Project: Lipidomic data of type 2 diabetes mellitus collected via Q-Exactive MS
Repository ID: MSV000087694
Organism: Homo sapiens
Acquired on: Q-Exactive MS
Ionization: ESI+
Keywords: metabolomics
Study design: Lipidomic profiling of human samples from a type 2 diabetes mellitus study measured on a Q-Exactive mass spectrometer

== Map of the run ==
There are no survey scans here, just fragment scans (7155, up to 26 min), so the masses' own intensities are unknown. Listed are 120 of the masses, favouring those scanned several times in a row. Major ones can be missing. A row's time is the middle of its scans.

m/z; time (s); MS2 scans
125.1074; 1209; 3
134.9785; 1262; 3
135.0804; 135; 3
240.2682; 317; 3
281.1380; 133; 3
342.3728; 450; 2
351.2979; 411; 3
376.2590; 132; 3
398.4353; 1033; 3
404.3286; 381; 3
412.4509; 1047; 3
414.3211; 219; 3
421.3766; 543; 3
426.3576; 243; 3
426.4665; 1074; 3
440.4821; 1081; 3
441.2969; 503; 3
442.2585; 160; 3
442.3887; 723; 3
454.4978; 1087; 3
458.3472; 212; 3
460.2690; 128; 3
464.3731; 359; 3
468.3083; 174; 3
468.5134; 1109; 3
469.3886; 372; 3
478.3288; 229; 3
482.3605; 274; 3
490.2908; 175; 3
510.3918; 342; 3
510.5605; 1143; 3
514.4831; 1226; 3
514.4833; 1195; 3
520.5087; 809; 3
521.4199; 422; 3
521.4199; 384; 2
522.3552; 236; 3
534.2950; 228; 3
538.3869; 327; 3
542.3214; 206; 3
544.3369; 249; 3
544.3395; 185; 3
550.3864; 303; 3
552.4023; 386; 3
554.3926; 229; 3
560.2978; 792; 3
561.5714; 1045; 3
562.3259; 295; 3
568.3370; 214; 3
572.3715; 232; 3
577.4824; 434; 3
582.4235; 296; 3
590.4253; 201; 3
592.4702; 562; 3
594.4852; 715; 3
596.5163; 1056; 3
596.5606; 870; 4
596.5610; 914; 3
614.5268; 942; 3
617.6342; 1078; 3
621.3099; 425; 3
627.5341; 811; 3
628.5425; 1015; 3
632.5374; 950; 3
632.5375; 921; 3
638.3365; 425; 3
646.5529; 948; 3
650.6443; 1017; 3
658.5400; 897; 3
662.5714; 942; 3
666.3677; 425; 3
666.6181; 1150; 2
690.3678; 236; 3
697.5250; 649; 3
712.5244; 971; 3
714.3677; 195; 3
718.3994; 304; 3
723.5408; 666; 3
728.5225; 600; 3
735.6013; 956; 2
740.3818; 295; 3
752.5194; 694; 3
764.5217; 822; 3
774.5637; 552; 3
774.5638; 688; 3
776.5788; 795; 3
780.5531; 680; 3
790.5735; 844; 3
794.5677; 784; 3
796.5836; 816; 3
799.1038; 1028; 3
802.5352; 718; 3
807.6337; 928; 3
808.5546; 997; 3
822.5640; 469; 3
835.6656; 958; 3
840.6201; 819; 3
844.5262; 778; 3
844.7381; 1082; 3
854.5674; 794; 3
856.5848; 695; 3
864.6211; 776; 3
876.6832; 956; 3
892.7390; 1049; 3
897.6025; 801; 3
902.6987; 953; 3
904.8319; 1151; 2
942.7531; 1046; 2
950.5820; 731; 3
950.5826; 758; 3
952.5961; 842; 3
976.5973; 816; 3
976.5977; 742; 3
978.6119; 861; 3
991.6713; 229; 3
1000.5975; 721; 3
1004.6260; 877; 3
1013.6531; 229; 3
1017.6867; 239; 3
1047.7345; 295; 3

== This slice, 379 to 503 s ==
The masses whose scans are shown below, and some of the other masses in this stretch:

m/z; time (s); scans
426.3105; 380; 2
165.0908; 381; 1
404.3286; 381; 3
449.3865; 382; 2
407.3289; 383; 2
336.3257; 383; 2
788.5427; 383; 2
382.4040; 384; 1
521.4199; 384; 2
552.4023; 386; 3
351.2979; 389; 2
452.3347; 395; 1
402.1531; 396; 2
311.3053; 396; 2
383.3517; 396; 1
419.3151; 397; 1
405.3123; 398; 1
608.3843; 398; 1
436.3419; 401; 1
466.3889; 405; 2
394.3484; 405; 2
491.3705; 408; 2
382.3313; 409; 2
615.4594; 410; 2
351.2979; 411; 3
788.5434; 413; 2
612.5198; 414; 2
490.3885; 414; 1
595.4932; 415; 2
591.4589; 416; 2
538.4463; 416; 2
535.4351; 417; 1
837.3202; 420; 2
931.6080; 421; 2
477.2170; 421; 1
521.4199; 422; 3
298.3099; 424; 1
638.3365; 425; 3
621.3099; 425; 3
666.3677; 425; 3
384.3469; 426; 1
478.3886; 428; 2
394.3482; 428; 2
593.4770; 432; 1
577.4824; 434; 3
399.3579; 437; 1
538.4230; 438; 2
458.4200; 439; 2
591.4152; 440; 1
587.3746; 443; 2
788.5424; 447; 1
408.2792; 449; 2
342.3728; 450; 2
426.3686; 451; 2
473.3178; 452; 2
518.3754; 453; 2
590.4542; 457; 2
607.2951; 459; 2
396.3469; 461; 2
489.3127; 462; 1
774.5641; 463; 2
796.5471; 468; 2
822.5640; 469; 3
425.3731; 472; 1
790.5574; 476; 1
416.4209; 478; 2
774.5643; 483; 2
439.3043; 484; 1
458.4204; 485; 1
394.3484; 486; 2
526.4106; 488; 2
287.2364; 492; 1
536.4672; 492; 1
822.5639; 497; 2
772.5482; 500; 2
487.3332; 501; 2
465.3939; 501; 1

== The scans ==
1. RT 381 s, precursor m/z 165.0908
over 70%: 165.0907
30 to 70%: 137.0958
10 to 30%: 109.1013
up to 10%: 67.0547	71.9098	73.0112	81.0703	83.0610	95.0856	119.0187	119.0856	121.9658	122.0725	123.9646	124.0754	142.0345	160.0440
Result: C10H13O2+; most likely C10H12O2 as [M+H]+. No structure assigned.
Possible structures for C10H12O2 [M+H]+ (probability):
Duroquinone, CC1=C(C)C(=O)C(C)=C(C)C1=O: 37%
none of these: 63%
Annotated peaks:
67.0547 C5H7+ loss of C5H6O2
81.0703 C6H9+ loss of C4H4O2
95.0856 C7H11+ loss of C3H2O2
109.1013 C8H13+ loss of C2O2
119.0856 C9H11+ loss of CH2O2
122.0725 C8H10O+•
137.0958 C9H13O+ loss of CO
165.0907 C10H13O2+ (precursor)

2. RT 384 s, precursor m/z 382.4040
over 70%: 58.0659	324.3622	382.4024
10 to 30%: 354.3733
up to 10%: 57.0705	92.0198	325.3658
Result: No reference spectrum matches. Formula: undetermined. Losses from the precursor: C2H4 to 354.3733. By mass alone: 57.0705 C4H9+.

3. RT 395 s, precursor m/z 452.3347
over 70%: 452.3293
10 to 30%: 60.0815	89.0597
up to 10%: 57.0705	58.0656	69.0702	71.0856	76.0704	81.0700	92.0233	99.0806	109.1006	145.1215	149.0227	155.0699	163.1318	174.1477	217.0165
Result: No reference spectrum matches. Formula: undetermined. By mass alone: 99.0806 C6H11O+, 89.0597 C4H9O2+, 81.0700 C6H9+, 71.0856 C5H11+, 69.0702 C5H9+, 58.0656 C3H8N+, 57.0705 C4H9+.

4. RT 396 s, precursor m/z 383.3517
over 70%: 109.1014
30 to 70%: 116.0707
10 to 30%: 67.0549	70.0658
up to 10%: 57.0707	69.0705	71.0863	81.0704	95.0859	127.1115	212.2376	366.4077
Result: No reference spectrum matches. Formula: undetermined. By mass alone: 116.0707 C5H10NO2+, 109.1014 C8H13+, 81.0704 C6H9+, 70.0658 C4H8N+, 69.0705 C5H9+, 67.0549 C5H7+.

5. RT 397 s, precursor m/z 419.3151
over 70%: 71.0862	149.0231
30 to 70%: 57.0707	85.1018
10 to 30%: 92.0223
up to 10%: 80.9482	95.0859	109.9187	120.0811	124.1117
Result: C26H43O4+; most likely C26H42O4 as [M+H]+. No structure assigned. Class: Benzene and substituted derivatives.
Annotated peaks:
57.0707 C4H9+
71.0862 C5H11+
85.1018 C6H13+
95.0859 C7H11+
149.0231 C8H5O3+

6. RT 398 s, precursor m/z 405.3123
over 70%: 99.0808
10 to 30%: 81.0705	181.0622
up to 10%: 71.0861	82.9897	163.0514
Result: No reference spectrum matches. Ranked ion formulas (unconfirmed): C22H46O4P+, score 0.36. By mass alone: 99.0808 C6H11O+, 81.0705 C6H9+.

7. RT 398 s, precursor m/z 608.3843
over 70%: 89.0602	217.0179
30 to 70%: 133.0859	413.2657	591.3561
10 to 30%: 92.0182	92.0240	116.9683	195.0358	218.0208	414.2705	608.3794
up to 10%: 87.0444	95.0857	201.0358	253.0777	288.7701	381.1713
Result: The ion is C26H58NO14+.

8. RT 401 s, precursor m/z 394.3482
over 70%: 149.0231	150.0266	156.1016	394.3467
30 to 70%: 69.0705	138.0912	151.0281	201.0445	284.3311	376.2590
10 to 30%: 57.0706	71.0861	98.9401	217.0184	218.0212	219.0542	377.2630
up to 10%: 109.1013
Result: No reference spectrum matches. Formula: undetermined. By mass alone: 138.0912 C8H12NO+, 109.1013 C8H13+, 71.0861 C5H11+, 69.0705 C5H9+.

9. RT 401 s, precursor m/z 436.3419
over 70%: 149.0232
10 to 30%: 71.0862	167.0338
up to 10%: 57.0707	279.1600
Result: C26H46NO4+; most likely C26H42O4 as [M+NH4]+. No structure assigned. Class: Benzene and substituted derivatives.
Possible structures for C26H42O4 [M+NH4]+ (probability):
Dinonyl phthalate, CCCCCCCCCOC(=O)c1ccccc1C(=O)OCCCCCCCCC: 11%
Octyl decyl phthalate, CCCCCCCCCCOC(=O)c1ccccc1C(=O)OCCCCCCCC: 5%
1-O-heptyl 2-O-undecyl benzene-1,2-dicarboxylate, CCCCCCCCCCCOC(=O)c1ccccc1C(=O)OCCCCCCC: 4%
bis(2-ethylheptyl) benzene-1,2-dicarboxylate, CCCCCC(CC)COC(=O)c1ccccc1C(=O)OCC(CC)CCCCC: 3%
none of these: 77%
Annotated peaks:
57.0707 C4H9+
71.0862 C5H11+
149.0232 C8H5O3+
167.0338 C8H7O4+
279.1600 C16H23O4+

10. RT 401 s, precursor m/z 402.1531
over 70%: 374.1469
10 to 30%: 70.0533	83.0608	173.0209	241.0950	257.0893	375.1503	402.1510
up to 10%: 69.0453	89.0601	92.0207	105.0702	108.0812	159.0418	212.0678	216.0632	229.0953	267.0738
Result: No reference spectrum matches. Formula: undetermined. By mass alone: 105.0702 C8H9+, 83.0608 C4H7N2+.

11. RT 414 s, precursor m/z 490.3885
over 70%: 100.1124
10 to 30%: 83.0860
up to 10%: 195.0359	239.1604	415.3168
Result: C30H52NO4+; most likely C30H51NO4 as [M+H]+. No structure assigned.
Annotated peaks:
83.0860 C6H11+
100.1124 C6H14N+

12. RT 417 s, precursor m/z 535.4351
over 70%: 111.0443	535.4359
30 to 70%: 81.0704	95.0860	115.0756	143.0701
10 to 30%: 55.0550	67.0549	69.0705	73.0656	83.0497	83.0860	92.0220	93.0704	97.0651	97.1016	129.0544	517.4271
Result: Precursor ion composition C33H59O5+; no structure assigned.
Annotated peaks:
55.0550 C4H7+
67.0549 C5H7+
69.0705 C5H9+
73.0656 C4H9O+
81.0704 C6H9+
83.0497 C5H7O+
83.0860 C6H11+
93.0704 C7H9+
95.0860 C7H11+
97.0651 C6H9O+
97.1016 C7H13+
111.0443 C6H7O2+
115.0756 C6H11O2+
129.0544 C6H9O3+
143.0701 C7H11O3+
517.4271 C33H57O4+ loss of H2O
535.4359 C33H59O5+ (precursor)

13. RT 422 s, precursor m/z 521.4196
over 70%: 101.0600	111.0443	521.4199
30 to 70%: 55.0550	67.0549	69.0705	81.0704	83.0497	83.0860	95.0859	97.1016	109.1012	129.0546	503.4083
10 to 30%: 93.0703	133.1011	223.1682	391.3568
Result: Best ion formula, uncertain: C32H57O5+. Another ion of the same compound would help confirm this.
Annotated peaks:
55.0550 C4H7+
67.0549 C5H7+
69.0705 C5H9+
81.0704 C6H9+
83.0497 C5H7O+
83.0860 C6H11+
93.0703 C7H9+
95.0859 C7H11+
97.1016 C7H13+
101.0600 C5H9O2+
109.1012 C8H13+
111.0443 C6H7O2+
129.0546 C6H9O3+
133.1011 C10H13+
391.3568 C26H47O2+
521.4199 C32H57O5+ (precursor)

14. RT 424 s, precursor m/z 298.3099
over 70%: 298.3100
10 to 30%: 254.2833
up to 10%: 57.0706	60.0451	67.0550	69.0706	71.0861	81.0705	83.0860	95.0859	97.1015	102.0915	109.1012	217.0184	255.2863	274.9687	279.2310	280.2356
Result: The ion is C19H40NO+.
Annotated peaks:
57.0706 C4H9+
60.0451 C2H6NO+
67.0550 C5H7+
69.0706 C5H9+
71.0861 C5H11+
81.0705 C6H9+
83.0860 C6H11+
95.0859 C7H11+
97.1015 C7H13+
102.0915 C5H12NO+
109.1012 C8H13+
298.3100 C19H40NO+ (precursor)

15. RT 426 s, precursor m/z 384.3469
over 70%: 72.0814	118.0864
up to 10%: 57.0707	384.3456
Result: C23H46NO3+; most likely C23H45NO3 as [M+H]+. No structure assigned. Class: Carboxylic acids and derivatives.
Possible structures for C23H45NO3 [M+H]+ (probability):
2-(octadecanoylamino)pentanoic acid, CCCCCCCCCCCCCCCCCC(=O)NC(CCC)C(=O)O: 7%
N-Stearoyl valine, CCCCCCCCCCCCCCCCCC(=O)NC(C(=O)O)C(C)C: 4%
none of these: 89%
Annotated peaks:
57.0707 C4H9+
72.0814 C4H10N+
118.0864 C5H12NO2+
384.3456 C23H46NO3+ (precursor)

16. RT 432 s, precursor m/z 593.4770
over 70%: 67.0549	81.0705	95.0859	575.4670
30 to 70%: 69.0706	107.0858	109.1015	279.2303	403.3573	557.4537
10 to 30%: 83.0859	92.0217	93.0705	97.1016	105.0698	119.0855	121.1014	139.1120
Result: Best ion formula, uncertain: C36H65O6+.
Annotated peaks:
67.0549 C5H7+
69.0706 C5H9+
81.0705 C6H9+
83.0859 C6H11+
93.0705 C7H9+
95.0859 C7H11+
97.1016 C7H13+
105.0698 C8H9+
107.0858 C8H11+
109.1015 C8H13+
119.0855 C9H11+
121.1014 C9H13+
139.1120 C9H15O+
403.3573 C27H47O2+
575.4670 C36H63O5+ loss of H2O

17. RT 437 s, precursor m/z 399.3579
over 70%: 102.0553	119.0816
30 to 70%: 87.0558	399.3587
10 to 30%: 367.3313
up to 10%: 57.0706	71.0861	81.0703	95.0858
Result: C23H47N2O3+; most likely C23H46N2O3 as [M+H]+. No structure assigned.
Annotated peaks:
57.0706 C4H9+
71.0861 C5H11+
81.0703 C6H9+
87.0558 C3H7N2O+
95.0858 C7H11+
102.0553 C4H8NO2+
119.0816 C4H11N2O2+
399.3587 C23H47N2O3+ (precursor)

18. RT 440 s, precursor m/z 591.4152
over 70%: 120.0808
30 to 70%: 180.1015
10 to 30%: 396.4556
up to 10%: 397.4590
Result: C37H55N2O4+; most likely C37H54N2O4 as [M+H]+. No structure assigned. Class: Carboxylic acids and derivatives.
Possible structures for C37H54N2O4 [M+H]+ (probability):
CCCCCCCCC=CCCCCCCCC(=O)NC(Cc1ccccc1)C(=O)NC(Cc1ccccc1)C(=O)OC (in silico): 17%
none of these: 83%
Annotated peaks:
120.0808 C8H10N+
180.1015 C10H14NO2+

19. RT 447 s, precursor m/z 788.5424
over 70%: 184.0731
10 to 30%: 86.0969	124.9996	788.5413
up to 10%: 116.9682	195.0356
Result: Likely the lipid PS 36:2 (C42H78NO10P, [M+H]+).
Annotated peaks:
86.0969 C5H12N+
124.9996 C2H6O4P+
184.0731 C5H15NO4P+
788.5413 C42H79NO10P+ (precursor)

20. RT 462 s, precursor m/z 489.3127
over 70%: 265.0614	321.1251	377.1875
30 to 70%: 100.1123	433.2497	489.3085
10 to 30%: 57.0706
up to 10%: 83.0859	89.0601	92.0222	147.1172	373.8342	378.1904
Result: C29H46O4P+; most likely C29H45O4P as [M+H]+. No structure assigned. Class: Organic phosphoric acids and derivatives.
Annotated peaks:
57.0706 C4H9+
83.0859 C6H11+
147.1172 C11H15+
321.1251 C17H22O4P+
377.1875 C21H30O4P+
489.3085 C29H46O4P+ (precursor)

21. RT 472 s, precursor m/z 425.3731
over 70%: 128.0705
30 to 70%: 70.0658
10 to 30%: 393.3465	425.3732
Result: C25H49N2O3+; most likely C25H48N2O3 as [M+H]+. No structure assigned. Class: Carboxylic acids and derivatives.
Possible structures for C25H48N2O3 [M+H]+ (probability):
CCCCCCCCCCCCCCCCCCNC(=O)C1CCCN1C(=O)OC (in silico): 16%
none of these: 84%
Annotated peaks:
70.0658 C4H8N+
128.0705 C6H10NO2+
425.3732 C25H49N2O3+ (precursor)

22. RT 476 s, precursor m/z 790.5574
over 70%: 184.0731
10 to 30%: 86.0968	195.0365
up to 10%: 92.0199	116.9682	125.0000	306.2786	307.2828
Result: A weak lead: PC 34:2;O2, C42H80NO10P, [M+H]+.
Annotated peaks:
86.0968 C5H12N+
125.0000 C2H6O4P+
184.0731 C5H15NO4P+

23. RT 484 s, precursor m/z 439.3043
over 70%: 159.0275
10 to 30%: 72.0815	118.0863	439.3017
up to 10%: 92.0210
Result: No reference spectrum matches. Formula: undetermined. By mass alone: 118.0863 C5H12NO2+, 72.0815 C4H10N+.

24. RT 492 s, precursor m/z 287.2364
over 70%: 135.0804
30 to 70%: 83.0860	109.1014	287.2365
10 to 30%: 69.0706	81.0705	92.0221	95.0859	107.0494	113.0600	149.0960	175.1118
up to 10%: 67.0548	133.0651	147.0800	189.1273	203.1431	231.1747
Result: The ion is C20H31O+.
Annotated peaks:
67.0548 C5H7+
69.0706 C5H9+
81.0705 C6H9+
83.0860 C6H11+
95.0859 C7H11+
107.0494 C7H7O+
109.1014 C8H13+
133.0651 C9H9O+
135.0804 C9H11O+
147.0800 C10H11O+
149.0960 C10H13O+
175.1118 C12H15O+
189.1273 C13H17O+ loss of C7H14
203.1431 C14H19O+ loss of C6H12
231.1747 C16H23O+ loss of C4H8
287.2365 C20H31O+ (precursor)

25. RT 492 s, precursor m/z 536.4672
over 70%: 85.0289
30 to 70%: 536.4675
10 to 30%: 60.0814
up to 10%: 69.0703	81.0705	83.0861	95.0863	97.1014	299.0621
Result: The ion is C33H62NO4+. Class: Fatty Acyls.
Annotated peaks:
60.0814 C3H10N+
69.0703 C5H9+
81.0705 C6H9+
83.0861 C6H11+
85.0289 C4H5O2+
95.0863 C7H11+
97.1014 C7H13+
536.4675 C33H62NO4+ (precursor)

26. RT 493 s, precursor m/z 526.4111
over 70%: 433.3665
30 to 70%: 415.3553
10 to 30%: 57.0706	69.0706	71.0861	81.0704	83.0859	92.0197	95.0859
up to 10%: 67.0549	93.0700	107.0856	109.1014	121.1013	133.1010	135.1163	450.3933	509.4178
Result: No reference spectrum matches. Formula: undetermined. By mass alone: 121.1013 C9H13+, 109.1014 C8H13+, 107.0856 C8H11+, 95.0859 C7H11+, 93.0700 C7H9+, 83.0859 C6H11+, 81.0704 C6H9+, 71.0861 C5H11+, 69.0706 C5H9+, 67.0549 C5H7+.

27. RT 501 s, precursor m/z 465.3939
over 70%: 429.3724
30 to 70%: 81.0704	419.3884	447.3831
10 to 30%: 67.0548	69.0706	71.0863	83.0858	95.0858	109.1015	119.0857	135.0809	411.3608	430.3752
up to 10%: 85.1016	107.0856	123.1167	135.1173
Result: The ion is C29H53O4+. Another ion of the same compound would help confirm this.
Annotated peaks:
67.0548 C5H7+
69.0706 C5H9+
71.0863 C5H11+
81.0704 C6H9+
83.0858 C6H11+
85.1016 C6H13+
95.0858 C7H11+
107.0856 C8H11+
109.1015 C8H13+
119.0857 C9H11+
123.1167 C9H15+
135.0809 C9H11O+
135.1173 C10H15+
419.3884 C28H51O2+ loss of CH2O2
429.3724 C29H49O2+ loss of 2 H2O
447.3831 C29H51O3+ loss of H2O

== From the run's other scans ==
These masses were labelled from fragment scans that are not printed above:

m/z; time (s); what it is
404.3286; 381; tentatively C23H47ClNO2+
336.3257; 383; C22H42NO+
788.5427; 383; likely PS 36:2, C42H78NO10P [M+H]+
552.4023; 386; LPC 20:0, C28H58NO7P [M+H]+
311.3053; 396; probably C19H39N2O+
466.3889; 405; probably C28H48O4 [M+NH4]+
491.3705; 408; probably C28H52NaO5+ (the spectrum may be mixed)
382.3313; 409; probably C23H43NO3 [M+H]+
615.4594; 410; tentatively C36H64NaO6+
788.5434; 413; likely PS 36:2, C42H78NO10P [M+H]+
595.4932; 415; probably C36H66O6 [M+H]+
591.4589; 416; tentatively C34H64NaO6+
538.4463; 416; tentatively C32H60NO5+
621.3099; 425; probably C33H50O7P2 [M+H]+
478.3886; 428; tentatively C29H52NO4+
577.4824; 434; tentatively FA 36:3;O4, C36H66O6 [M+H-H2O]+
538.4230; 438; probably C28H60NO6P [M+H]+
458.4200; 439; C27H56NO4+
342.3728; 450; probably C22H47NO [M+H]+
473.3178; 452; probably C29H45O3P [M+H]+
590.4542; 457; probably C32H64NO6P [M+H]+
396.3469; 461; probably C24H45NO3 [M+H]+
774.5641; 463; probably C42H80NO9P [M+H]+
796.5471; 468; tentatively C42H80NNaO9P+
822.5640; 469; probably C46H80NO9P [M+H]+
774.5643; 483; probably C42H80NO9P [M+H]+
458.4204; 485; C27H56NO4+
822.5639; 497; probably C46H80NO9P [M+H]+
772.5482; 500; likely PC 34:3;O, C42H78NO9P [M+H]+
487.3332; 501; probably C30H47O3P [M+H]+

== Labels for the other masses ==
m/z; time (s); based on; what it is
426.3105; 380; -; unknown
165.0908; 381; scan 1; probably C10H12O2 [M+H]+
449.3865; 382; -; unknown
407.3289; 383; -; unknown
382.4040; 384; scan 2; unknown
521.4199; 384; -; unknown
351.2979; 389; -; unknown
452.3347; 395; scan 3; unknown
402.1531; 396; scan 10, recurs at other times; unknown (perhaps background, or a peak's tail)
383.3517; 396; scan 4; unknown
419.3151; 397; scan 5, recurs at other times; probably C26H42O4 [M+H]+ (perhaps background, or a peak's tail)
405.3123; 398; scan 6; unknown
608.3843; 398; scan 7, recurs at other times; probably C26H58NO14+ (perhaps background, or a peak's tail)
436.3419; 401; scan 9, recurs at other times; probably C26H42O4 [M+NH4]+ (perhaps background, or a peak's tail)
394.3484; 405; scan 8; unknown
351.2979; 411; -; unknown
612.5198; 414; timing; probably [M+NH4]+ of the molecule that gives 595.4932 (C36H66O6)
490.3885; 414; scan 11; probably C30H51NO4 [M+H]+
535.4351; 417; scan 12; C33H59O5+
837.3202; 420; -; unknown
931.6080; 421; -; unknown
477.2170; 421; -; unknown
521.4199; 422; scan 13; tentatively C32H57O5+
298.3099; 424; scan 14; C19H40NO+
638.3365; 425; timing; probably [M+NH4]+ of the molecule that gives 621.3099 (C33H50O7P2)
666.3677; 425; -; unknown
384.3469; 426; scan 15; probably C23H45NO3 [M+H]+
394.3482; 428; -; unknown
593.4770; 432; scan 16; tentatively C36H65O6+
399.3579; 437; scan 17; probably C23H46N2O3 [M+H]+
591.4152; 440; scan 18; probably C37H54N2O4 [M+H]+
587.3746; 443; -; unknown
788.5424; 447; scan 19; likely PS 36:2, C42H78NO10P [M+H]+
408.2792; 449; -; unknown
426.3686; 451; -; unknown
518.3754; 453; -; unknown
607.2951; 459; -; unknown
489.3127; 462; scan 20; probably C29H45O4P [M+H]+
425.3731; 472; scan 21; probably C25H48N2O3 [M+H]+
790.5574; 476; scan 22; tentatively PC 34:2;O2, C42H80NO10P [M+H]+
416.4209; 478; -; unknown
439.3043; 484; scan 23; unknown
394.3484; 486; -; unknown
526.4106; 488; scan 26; unknown
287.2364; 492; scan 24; C20H31O+
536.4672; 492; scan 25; C33H62NO4+
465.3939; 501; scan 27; probably C29H53O4+

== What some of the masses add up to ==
- At 415 s, 2 masses probably come from one molecule, C36H66O6: 595.4932 [M+H]+ and 612.5198 [M+NH4]+.
- At 425 s, 2 masses probably come from one molecule, C33H50O7P2: 621.3099 [M+H]+ and 638.3365 [M+NH4]+.